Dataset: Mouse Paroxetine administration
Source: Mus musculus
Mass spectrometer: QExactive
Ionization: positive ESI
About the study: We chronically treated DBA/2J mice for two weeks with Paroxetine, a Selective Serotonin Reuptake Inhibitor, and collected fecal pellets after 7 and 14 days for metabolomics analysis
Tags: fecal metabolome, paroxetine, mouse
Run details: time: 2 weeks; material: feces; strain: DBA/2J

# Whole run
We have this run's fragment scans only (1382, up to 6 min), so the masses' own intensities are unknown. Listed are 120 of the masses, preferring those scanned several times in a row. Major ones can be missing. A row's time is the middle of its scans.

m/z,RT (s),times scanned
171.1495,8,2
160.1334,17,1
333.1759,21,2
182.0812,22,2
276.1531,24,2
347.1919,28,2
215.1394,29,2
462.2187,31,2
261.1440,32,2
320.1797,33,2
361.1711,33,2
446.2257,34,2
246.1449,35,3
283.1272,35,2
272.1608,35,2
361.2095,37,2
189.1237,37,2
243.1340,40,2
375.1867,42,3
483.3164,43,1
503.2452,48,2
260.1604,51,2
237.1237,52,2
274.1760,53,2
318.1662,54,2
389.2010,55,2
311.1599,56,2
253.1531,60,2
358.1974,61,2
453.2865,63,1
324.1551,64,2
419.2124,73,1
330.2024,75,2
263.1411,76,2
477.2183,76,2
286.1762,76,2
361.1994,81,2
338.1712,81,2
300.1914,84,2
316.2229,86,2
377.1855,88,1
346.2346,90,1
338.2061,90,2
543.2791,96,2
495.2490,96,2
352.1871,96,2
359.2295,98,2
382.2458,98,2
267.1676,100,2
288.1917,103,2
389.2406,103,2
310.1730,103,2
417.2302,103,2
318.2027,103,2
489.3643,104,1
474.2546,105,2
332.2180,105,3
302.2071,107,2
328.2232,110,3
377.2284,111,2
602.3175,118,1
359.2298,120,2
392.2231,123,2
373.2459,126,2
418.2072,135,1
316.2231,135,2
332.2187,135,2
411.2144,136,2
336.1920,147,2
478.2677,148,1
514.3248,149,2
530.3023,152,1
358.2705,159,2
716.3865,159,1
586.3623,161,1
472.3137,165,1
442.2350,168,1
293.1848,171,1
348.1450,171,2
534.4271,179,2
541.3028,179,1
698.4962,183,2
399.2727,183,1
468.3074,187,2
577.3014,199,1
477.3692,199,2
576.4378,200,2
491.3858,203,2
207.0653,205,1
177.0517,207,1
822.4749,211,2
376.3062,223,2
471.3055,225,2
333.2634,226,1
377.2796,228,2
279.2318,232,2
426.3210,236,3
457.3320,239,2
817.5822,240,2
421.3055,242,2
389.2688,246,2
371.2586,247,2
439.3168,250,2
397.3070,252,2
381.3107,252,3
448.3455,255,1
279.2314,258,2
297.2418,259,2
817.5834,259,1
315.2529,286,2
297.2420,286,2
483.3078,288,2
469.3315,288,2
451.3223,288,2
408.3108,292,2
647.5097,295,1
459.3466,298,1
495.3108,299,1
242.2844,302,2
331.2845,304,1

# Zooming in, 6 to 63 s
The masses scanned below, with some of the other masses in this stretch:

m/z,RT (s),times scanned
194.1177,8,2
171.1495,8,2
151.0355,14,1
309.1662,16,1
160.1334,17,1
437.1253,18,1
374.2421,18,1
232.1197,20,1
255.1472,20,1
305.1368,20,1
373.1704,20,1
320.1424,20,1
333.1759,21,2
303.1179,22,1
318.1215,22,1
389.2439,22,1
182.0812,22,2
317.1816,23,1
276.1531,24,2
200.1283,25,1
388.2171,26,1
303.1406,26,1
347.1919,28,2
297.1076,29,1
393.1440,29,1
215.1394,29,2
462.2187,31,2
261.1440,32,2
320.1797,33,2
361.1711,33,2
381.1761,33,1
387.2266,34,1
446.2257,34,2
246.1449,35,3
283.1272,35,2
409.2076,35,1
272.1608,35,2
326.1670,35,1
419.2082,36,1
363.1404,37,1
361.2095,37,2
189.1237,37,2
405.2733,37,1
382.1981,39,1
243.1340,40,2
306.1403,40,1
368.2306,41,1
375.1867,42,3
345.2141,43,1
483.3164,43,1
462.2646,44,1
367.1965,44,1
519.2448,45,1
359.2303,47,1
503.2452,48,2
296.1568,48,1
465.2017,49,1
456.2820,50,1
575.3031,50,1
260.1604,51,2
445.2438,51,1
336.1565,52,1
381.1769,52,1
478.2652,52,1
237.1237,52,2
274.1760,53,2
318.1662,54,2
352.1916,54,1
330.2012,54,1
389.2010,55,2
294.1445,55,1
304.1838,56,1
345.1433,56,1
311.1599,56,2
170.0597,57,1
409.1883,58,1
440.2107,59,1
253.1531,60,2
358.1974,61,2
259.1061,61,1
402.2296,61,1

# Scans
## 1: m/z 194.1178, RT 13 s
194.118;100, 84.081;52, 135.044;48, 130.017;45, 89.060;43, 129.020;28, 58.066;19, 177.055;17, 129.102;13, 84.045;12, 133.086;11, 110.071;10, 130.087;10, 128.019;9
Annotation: Likely formula C11H15NO2 ([M+H]+, ion C11H16NO2+). (p = 0.78).
Annotated peaks: 58.066 C3H8N+; 84.045 C4H6NO+; 84.081 C5H10N+; 130.087 C6H12NO2+ (C5H4 lost); 135.044 C8H7O2+ (C3H9N lost); 194.118 C11H16NO2+ precursor

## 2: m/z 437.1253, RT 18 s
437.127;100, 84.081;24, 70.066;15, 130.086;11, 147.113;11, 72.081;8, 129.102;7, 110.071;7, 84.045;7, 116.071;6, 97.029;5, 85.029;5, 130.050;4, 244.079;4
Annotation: Small ions: 147.113 C6H15N2O2+, 130.086 C6H12NO2+, 130.050 C5H8NO3+, 129.102 C6H13N2O+, 116.071 C5H10NO2+, 110.071 C5H8N3+, 97.029 C5H5O2+, 85.029 C4H5O2+, 84.081 C5H10N+, 84.045 C4H6NO+, 72.081 C4H10N+, 70.066 C4H8N+. Ranked ion formulas (unconfirmed): C25H17N4O4+ 0.12. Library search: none.

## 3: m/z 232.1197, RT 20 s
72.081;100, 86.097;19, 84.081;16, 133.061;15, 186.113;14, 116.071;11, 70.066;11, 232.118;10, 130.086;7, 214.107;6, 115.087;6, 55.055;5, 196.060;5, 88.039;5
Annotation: Likely formula C10H17NO5 ([M+H]+, ion C10H18NO5+). (p = 0.80).
Annotated peaks: 55.055 C4H7+; 70.066 C4H8N+; 72.081 C4H10N+; 84.081 C5H10N+; 86.097 C5H12N+; 88.039 C3H6NO2+; 116.071 C5H10NO2+; 130.086 C6H12NO2+; 186.113 C9H16NO3+ (CH2O2 lost); 214.107 C10H16NO4+ (H2O lost); 232.118 C10H18NO5+ precursor

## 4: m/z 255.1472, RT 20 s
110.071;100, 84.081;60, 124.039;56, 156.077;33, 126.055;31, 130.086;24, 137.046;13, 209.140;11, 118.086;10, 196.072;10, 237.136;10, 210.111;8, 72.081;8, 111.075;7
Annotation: Small ions: 156.077 C6H10N3O2+, 137.046 C5H5N4O+, 130.086 C6H12NO2+, 126.055 C6H8NO2+, 124.039 C6H6NO2+, 118.086 C5H12NO2+, 110.071 C5H8N3+, 84.081 C5H10N+, 72.081 C4H10N+. Formula: undetermined. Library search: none.

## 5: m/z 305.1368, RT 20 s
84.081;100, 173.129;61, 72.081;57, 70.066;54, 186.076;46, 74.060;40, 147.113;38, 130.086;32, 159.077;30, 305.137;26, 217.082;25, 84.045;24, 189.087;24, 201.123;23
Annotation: Small ions: 173.129 C8H17N2O2+, 159.077 C6H11N2O3+, 147.113 C6H15N2O2+, 130.086 C6H12NO2+, 84.081 C5H10N+, 84.045 C4H6NO+, 74.060 C3H8NO+, 72.081 C4H10N+, 70.066 C4H8N+. Formula: undetermined. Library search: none.

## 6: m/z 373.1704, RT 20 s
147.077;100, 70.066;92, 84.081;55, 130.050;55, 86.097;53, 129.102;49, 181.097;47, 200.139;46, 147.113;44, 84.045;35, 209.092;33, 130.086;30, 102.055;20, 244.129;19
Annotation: Precursor loses C5H7NO3 to 244.129. Small ions: 147.113 C6H15N2O2+, 147.077 C5H11N2O3+, 130.086 C6H12NO2+, 130.050 C5H8NO3+, 129.102 C6H13N2O+, 102.055 C4H8NO2+, 86.097 C5H12N+, 84.081 C5H10N+, 84.045 C4H6NO+, 70.066 C4H8N+. Ranked ion formulas (unconfirmed): C15H25N4O7+ 0.12. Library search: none.

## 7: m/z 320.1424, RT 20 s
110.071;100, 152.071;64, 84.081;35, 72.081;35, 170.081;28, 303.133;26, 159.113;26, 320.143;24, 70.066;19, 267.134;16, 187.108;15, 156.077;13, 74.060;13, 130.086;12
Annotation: Ranked ion formulas (unconfirmed): C16H22N3O2S+ 0.76. Top candidate: [M+H]+ of C16H21N3O2S. Under C16H22N3O2S+: assigned ions: 159.113 C7H15N2O2+, 156.077 C6H10N3O2+, 152.071 C8H10NO2+, 130.086 C6H12NO2+, 110.071 C5H8N3+, 84.081 C5H10N+, 74.060 C3H8NO+, 72.081 C4H10N+, 70.066 C4H8N+. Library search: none.

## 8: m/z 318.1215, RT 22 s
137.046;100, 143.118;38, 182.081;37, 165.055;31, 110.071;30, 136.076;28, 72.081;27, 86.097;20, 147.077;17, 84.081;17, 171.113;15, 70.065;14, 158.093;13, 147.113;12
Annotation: Small ions: 158.093 C6H12N3O2+, 147.113 C6H15N2O2+, 147.077 C5H11N2O3+, 143.118 C7H15N2O+, 137.046 C5H5N4O+, 136.076 C8H10NO+, 110.071 C5H8N3+, 86.097 C5H12N+, 84.081 C5H10N+, 72.081 C4H10N+, 70.065 C4H8N+. Formula: undetermined. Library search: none.

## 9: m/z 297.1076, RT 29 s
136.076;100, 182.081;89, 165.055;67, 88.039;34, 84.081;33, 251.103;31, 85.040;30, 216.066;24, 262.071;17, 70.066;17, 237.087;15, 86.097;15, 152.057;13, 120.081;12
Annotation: Likely Aspartyltyrosine, NC(CC(=O)O)C(=O)NC(Cc1ccc(O)cc1)C(=O)O or a close isomer (C13H16N2O6, [M+H]+). (p = 0.77). Likely class: Carboxylic acids and derivatives.
Annotated peaks: 70.066 C4H8N+; 84.081 C5H10N+; 85.040 C3H5N2O+; 86.097 C5H12N+; 88.039 C3H6NO2+; 136.076 C8H10NO+; 165.055 C9H9O3+; 182.081 C9H12NO3+; 216.066 C12H10NO3+; 237.087 C11H13N2O4+ (C2H4O2 lost); 251.103 C12H15N2O4+ (CH2O2 lost); 262.071 C13H12NO5+ (H2O + NH3 lost)

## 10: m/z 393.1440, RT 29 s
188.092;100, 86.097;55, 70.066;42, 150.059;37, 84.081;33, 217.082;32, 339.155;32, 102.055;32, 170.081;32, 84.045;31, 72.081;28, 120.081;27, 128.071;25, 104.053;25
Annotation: Tentatively Asn-Met-Glu, CSCCC(NC(=O)C(N)CC(N)=O)C(=O)NC(CCC(=O)O)C(=O)O or a related isomer (C14H24N4O7S, [M+H]+). (p = 0.51).
Annotated peaks: 70.066 C4H8N+; 72.081 C4H10N+; 84.045 C4H6NO+; 84.081 C5H10N+; 86.097 C5H12N+; 102.055 C4H8NO2+; 104.053 C4H10NS+; 128.071 C6H10NO2+; 150.059 C5H12NO2S+; 170.081 C8H12NO3+; 188.092 C8H14NO4+; 217.082 C8H13N2O5+

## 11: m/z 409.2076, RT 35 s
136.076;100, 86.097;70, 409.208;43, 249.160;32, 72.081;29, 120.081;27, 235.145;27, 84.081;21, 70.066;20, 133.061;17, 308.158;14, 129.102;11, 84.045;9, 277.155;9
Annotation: Tentatively Leu-Tyr-Asn, CC(C)CC(N)C(=O)NC(Cc1ccc(O)cc1)C(=O)NC(CC(N)=O)C(=O)O or a related isomer (C19H28N4O6, [M+H]+). (p = 0.51).
Annotated peaks: 70.066 C4H8N+; 72.081 C4H10N+; 84.045 C4H6NO+; 84.081 C5H10N+; 86.097 C5H12N+; 129.102 C6H13N2O+; 133.061 C4H9N2O3+; 136.076 C8H10NO+; 235.145 C13H19N2O2+; 249.160 C14H21N2O2+; 277.155 C15H21N2O3+; 409.208 C19H29N4O6+ precursor

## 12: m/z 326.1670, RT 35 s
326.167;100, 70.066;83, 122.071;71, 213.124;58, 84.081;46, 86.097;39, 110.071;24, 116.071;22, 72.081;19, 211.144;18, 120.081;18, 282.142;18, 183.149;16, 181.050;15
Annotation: Small ions: 122.071 C6H8N3+, 116.071 C5H10NO2+, 110.071 C5H8N3+, 86.097 C5H12N+, 84.081 C5H10N+, 72.081 C4H10N+, 70.066 C4H8N+. Formula: undetermined. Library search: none.

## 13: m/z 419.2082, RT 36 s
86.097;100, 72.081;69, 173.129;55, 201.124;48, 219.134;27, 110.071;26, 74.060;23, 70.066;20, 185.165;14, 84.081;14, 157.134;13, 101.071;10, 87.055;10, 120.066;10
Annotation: Small ions: 173.129 C8H17N2O2+, 157.134 C8H17N2O+, 110.071 C5H8N3+, 101.071 C4H9N2O+, 87.055 C3H7N2O+, 86.097 C5H12N+, 84.081 C5H10N+, 74.060 C3H8NO+, 72.081 C4H10N+, 70.066 C4H8N+. Ranked ion formulas (unconfirmed): C24H27N4O3+ 0.38. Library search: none.

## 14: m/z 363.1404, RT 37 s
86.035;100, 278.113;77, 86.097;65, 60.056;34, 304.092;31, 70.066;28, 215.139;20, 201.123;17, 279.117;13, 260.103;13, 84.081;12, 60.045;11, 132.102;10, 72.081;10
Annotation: Small ions: 132.102 C6H14NO2+, 86.097 C5H12N+, 84.081 C5H10N+, 72.081 C4H10N+, 70.066 C4H8N+, 60.045 C2H6NO+. Formula: undetermined. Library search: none.

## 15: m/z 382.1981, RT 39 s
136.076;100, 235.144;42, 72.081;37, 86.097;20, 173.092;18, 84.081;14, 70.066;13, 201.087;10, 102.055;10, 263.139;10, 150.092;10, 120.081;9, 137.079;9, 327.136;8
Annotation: Small ions: 173.092 C7H13N2O3+, 150.092 C9H12NO+, 136.076 C8H10NO+, 102.055 C4H8NO2+, 86.097 C5H12N+, 84.081 C5H10N+, 72.081 C4H10N+, 70.066 C4H8N+. Ranked ion formulas (unconfirmed): C18H28N3O6+ 0.43. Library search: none.

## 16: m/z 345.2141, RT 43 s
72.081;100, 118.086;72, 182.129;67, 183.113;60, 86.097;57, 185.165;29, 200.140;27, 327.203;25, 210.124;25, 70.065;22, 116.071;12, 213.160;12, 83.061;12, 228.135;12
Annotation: Tentatively Gln-Val-Val, CC(C)C(NC(=O)C(NC(=O)C(N)CCC(N)=O)C(C)C)C(=O)O or a related isomer (C15H28N4O5, [M+H]+). (p = 0.51).
Annotated peaks: 70.065 C4H8N+; 72.081 C4H10N+; 83.061 C4H7N2+; 86.097 C5H12N+; 116.071 C5H10NO2+; 118.086 C5H12NO2+; 182.129 C9H16N3O+; 183.113 C9H15N2O2+; 185.165 C10H21N2O+; 200.140 C9H18N3O2+; 210.124 C10H16N3O2+; 213.160 C11H21N2O2+; 228.135 C10H18N3O3+; 327.203 C15H27N4O4+ (H2O lost)
Ranked candidates for C15H28N4O5 [M+H]+: Gln-Val-Val, CC(C)C(NC(=O)C(NC(=O)C(N)CCC(N)=O)C(C)C)C(=O)O: 0.39; none of these: 0.61

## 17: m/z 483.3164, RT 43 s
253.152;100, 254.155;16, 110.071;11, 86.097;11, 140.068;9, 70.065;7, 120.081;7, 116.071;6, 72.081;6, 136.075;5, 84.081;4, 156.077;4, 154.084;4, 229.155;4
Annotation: Best ion formula, uncertain: C22H44N4NaO6+. (p = 0.88).
Annotated peaks: 70.065 C4H8N+; 72.081 C4H10N+; 84.081 C5H10N+; 86.097 C5H12N+; 110.071 C5H8N3+; 116.071 C5H10NO2+; 136.075 C8H10NO+; 140.068 C5H11NNaO2+; 154.084 C6H13NNaO2+; 156.077 C6H10N3O2+; 253.152 C11H22N2NaO3+

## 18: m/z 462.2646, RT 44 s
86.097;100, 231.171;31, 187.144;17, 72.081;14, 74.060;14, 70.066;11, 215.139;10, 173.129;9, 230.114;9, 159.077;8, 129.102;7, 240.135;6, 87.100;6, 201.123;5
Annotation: Small ions: 173.129 C8H17N2O2+, 159.077 C6H11N2O3+, 129.102 C6H13N2O+, 86.097 C5H12N+, 74.060 C3H8NO+, 72.081 C4H10N+, 70.066 C4H8N+. Formula: undetermined. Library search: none.

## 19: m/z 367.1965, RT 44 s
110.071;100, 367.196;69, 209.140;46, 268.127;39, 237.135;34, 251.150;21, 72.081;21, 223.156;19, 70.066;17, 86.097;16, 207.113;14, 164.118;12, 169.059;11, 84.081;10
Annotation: Elutes with scan 16, and together they fit one molecule, C15H28N4O5, as [M+H]+ there and [M+Na]+ here. Going by this scan only: Precursor loses C8H13NO5 to 164.118. Small ions: 110.071 C5H8N3+, 86.097 C5H12N+, 84.081 C5H10N+, 72.081 C4H10N+, 70.066 C4H8N+. Formula: undetermined. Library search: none.

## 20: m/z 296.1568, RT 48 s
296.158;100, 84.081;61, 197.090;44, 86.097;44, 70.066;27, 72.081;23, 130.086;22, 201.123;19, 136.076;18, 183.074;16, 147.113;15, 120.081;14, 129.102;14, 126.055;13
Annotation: Likely formula C12H23N3O4 ([M+Na]+, ion C12H23N3NaO4+). (p = 0.73).
Annotated peaks: 70.066 C4H8N+; 72.081 C4H10N+; 84.081 C5H10N+; 86.097 C5H12N+; 126.055 C6H8NO2+; 129.102 C6H13N2O+; 130.086 C6H12NO2+; 136.076 C8H10NO+; 147.113 C6H15N2O2+; 183.074 C6H12N2NaO3+; 197.090 C7H14N2NaO3+ (C5H9NO lost); 201.123 C9H17N2O3+ (C3H6NNaO lost); 296.158 C12H23N3NaO4+ precursor

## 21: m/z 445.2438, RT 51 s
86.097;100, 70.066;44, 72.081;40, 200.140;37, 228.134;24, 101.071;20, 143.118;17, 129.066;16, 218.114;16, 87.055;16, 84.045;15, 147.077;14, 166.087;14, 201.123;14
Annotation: Small ions: 147.077 C5H11N2O3+, 143.118 C7H15N2O+, 129.066 C5H9N2O2+, 101.071 C4H9N2O+, 87.055 C3H7N2O+, 86.097 C5H12N+, 84.045 C4H6NO+, 72.081 C4H10N+, 70.066 C4H8N+. Ranked ion formulas (unconfirmed): C23H33N4O5+ 0.09. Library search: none.

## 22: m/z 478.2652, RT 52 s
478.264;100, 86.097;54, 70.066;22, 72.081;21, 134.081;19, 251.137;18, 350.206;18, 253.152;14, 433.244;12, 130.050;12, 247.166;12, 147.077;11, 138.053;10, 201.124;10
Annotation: Likely formula C21H37N5O6 ([M+Na]+, ion C21H37N5NaO6+). Another ion of the same compound would help confirm this. (p = 0.71).
Annotated peaks: 70.066 C4H8N+; 72.081 C4H10N+; 86.097 C5H12N+; 130.050 C5H8NO3+; 134.081 C5H12NO3+; 138.053 C5H9NNaO2+; 147.077 C5H11N2O3+; 201.124 C9H17N2O3+; 247.166 C11H23N2O4+; 251.137 C11H20N2NaO3+; 433.244 C20H34N4NaO5+ (CH3NO lost); 478.264 C21H37N5NaO6+ precursor

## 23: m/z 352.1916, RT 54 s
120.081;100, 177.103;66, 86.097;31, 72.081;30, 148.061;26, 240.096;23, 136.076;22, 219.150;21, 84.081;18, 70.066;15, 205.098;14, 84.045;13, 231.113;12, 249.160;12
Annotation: Small ions: 136.076 C8H10NO+, 86.097 C5H12N+, 84.081 C5H10N+, 84.045 C4H6NO+, 72.081 C4H10N+, 70.066 C4H8N+. Formula: undetermined. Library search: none.

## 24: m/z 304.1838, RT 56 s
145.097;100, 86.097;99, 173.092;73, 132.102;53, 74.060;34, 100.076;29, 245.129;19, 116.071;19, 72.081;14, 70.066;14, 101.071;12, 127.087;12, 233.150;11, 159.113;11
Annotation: Small ions: 132.102 C6H14NO2+, 101.071 C4H9N2O+, 100.076 C5H10NO+, 86.097 C5H12N+, 74.060 C3H8NO+, 72.081 C4H10N+, 70.066 C4H8N+. Formula: undetermined. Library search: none.

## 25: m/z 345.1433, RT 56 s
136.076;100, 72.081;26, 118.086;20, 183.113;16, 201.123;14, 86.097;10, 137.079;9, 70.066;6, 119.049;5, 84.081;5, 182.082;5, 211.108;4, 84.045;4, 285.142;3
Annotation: Likely Tyr-Tyr, NC(Cc1ccc(O)cc1)C(=O)NC(Cc1ccc(O)cc1)C(=O)O or a close isomer (C18H20N2O5, [M+H]+). (p = 0.70).
Annotated peaks: 70.066 C4H8N+; 72.081 C4H10N+; 84.081 C5H10N+; 86.097 C5H12N+; 118.086 C5H12NO2+; 119.049 C8H7O+; 136.076 C8H10NO+; 182.082 C9H12NO3+; 183.113 C9H15N2O2+; 211.108 C10H15N2O3+

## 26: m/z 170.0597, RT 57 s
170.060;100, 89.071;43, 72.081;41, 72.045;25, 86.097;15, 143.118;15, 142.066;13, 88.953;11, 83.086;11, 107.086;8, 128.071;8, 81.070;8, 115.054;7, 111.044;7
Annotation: The ion is C11H8NO+. Possibly formed in the source.

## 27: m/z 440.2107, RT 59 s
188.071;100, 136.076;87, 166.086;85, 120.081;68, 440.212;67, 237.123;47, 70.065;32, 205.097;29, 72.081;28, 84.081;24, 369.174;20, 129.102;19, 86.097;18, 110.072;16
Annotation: Best ion formula, uncertain: C17H31N5NaO7+. Another ion of the same compound would help confirm this. (p = 0.56).
Annotated peaks: 70.065 C4H8N+; 72.081 C4H10N+; 84.081 C5H10N+; 86.097 C5H12N+; 110.072 C5H8N3+; 129.102 C6H13N2O+; 136.076 C8H10NO+; 166.086 C9H12NO2+; 188.071 C11H10NO2+; 205.097 C11H13N2O2+; 237.123 C12H17N2O3+; 369.174 C14H26N4NaO6+ (C3H5NO lost); 440.212 C17H31N5NaO7+ precursor

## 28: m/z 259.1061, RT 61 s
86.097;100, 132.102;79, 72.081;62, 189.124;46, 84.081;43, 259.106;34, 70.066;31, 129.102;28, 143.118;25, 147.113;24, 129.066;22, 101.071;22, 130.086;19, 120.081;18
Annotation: Small ions: 147.113 C6H15N2O2+, 132.102 C6H14NO2+, 130.086 C6H12NO2+, 129.102 C6H13N2O+, 129.066 C5H9N2O2+, 101.071 C4H9N2O+, 86.097 C5H12N+, 84.081 C5H10N+, 72.081 C4H10N+, 70.066 C4H8N+. Formula: undetermined. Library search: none.

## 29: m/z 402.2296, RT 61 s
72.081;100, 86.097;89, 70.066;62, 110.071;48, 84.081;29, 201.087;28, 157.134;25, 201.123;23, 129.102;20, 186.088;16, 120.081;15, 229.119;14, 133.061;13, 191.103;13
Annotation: Small ions: 157.134 C8H17N2O+, 129.102 C6H13N2O+, 110.071 C5H8N3+, 86.097 C5H12N+, 84.081 C5H10N+, 72.081 C4H10N+, 70.066 C4H8N+. Formula: undetermined. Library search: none.

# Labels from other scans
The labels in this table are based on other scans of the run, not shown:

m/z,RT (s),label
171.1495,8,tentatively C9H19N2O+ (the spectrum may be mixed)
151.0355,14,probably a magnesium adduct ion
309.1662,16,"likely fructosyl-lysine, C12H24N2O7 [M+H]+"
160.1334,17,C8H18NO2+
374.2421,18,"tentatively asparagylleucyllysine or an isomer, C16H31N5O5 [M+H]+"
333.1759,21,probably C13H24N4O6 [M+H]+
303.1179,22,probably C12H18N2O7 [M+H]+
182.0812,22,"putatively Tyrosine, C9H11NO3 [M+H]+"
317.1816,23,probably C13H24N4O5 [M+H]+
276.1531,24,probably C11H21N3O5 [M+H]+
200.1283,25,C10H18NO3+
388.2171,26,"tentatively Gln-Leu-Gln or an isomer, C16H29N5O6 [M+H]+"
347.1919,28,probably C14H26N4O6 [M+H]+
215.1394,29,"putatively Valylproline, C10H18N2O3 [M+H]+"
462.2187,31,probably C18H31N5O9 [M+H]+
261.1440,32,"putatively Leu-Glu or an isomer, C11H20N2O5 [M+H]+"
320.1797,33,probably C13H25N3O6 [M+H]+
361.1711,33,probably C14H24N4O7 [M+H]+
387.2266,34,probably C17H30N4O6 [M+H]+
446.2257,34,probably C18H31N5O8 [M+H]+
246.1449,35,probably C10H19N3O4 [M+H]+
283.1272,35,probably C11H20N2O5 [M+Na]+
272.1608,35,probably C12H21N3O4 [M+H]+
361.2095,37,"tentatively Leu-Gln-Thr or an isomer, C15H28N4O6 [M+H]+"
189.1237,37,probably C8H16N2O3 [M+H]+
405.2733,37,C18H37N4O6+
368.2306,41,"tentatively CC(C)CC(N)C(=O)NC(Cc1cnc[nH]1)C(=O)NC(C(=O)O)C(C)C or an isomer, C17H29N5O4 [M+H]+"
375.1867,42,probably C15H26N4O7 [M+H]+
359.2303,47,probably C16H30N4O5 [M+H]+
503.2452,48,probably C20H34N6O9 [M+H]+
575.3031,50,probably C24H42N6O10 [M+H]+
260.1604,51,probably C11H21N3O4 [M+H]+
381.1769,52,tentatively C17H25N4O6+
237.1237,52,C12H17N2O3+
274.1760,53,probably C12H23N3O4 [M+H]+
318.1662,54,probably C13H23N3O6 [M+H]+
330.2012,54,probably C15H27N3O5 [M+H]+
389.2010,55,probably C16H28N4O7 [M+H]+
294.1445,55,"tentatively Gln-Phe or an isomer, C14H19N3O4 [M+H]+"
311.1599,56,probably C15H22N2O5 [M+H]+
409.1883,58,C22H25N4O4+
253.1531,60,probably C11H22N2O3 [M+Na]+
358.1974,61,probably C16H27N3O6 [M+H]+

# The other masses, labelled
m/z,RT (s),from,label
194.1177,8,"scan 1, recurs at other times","probably C11H15NO2 [M+H]+ (perhaps background, or a peak's tail)"
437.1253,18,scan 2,not assigned
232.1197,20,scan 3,probably C10H17NO5 [M+H]+
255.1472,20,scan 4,not assigned
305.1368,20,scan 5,not assigned
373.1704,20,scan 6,not assigned
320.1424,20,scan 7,not assigned
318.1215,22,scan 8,not assigned
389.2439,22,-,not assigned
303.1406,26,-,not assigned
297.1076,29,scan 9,"likely Aspartyltyrosine or an isomer, C13H16N2O6 [M+H]+"
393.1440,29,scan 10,"tentatively Asn-Met-Glu or an isomer, C14H24N4O7S [M+H]+"
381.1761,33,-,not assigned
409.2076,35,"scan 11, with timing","tentatively Leu-Tyr-Asn or an isomer, C19H28N4O6 [M+H]+, though it may just be [M+Na]+ of the molecule that gives 387.2266 (C17H30N4O6)"
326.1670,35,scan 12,not assigned
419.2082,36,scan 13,not assigned
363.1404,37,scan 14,not assigned
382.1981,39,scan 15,not assigned
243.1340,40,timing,probably [M+H-H2O]+ of the molecule that gives 283.1272 (C11H20N2O5)
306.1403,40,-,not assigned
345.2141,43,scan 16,"tentatively Gln-Val-Val or an isomer, C15H28N4O5 [M+H]+"
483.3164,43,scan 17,tentatively C22H44N4NaO6+
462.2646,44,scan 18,not assigned
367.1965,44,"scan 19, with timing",probably [M+Na]+ of the molecule that gives 345.2141 (tentatively Gln-Val-Val or an isomer)
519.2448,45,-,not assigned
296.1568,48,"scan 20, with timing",probably [M+Na]+ of the molecule that gives 274.1760 (C12H23N3O4)
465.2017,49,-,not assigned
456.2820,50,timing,probably [M+H]+ of the molecule that gives 478.2652 (C21H37N5O6)
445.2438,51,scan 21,not assigned
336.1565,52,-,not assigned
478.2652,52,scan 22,probably C21H37N5O6 [M+Na]+
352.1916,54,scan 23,not assigned
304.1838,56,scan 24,not assigned
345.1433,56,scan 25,"likely Tyr-Tyr or an isomer, C18H20N2O5 [M+H]+"
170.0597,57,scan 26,probably C11H8NO+
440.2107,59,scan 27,tentatively C17H31N5NaO7+
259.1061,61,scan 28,not assigned
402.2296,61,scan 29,not assigned

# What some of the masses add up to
- At 35 s, 2 masses probably come from one molecule, C11H20N2O5: 283.1272 [M+Na]+ and 243.1340 [M+H-H2O]+.
- At 43 s, 2 masses probably come from one molecule, tentatively Gln-Val-Val or an isomer (C15H28N4O5): 345.2141 [M+H]+ and 367.1965 [M+Na]+.
- At 52 s, 2 masses probably come from one molecule, C21H37N5O6: 478.2652 [M+Na]+ and 456.2820 [M+H]+.
- At 53 s, 2 masses probably come from one molecule, C12H23N3O4: 274.1760 [M+H]+ and 296.1568 [M+Na]+.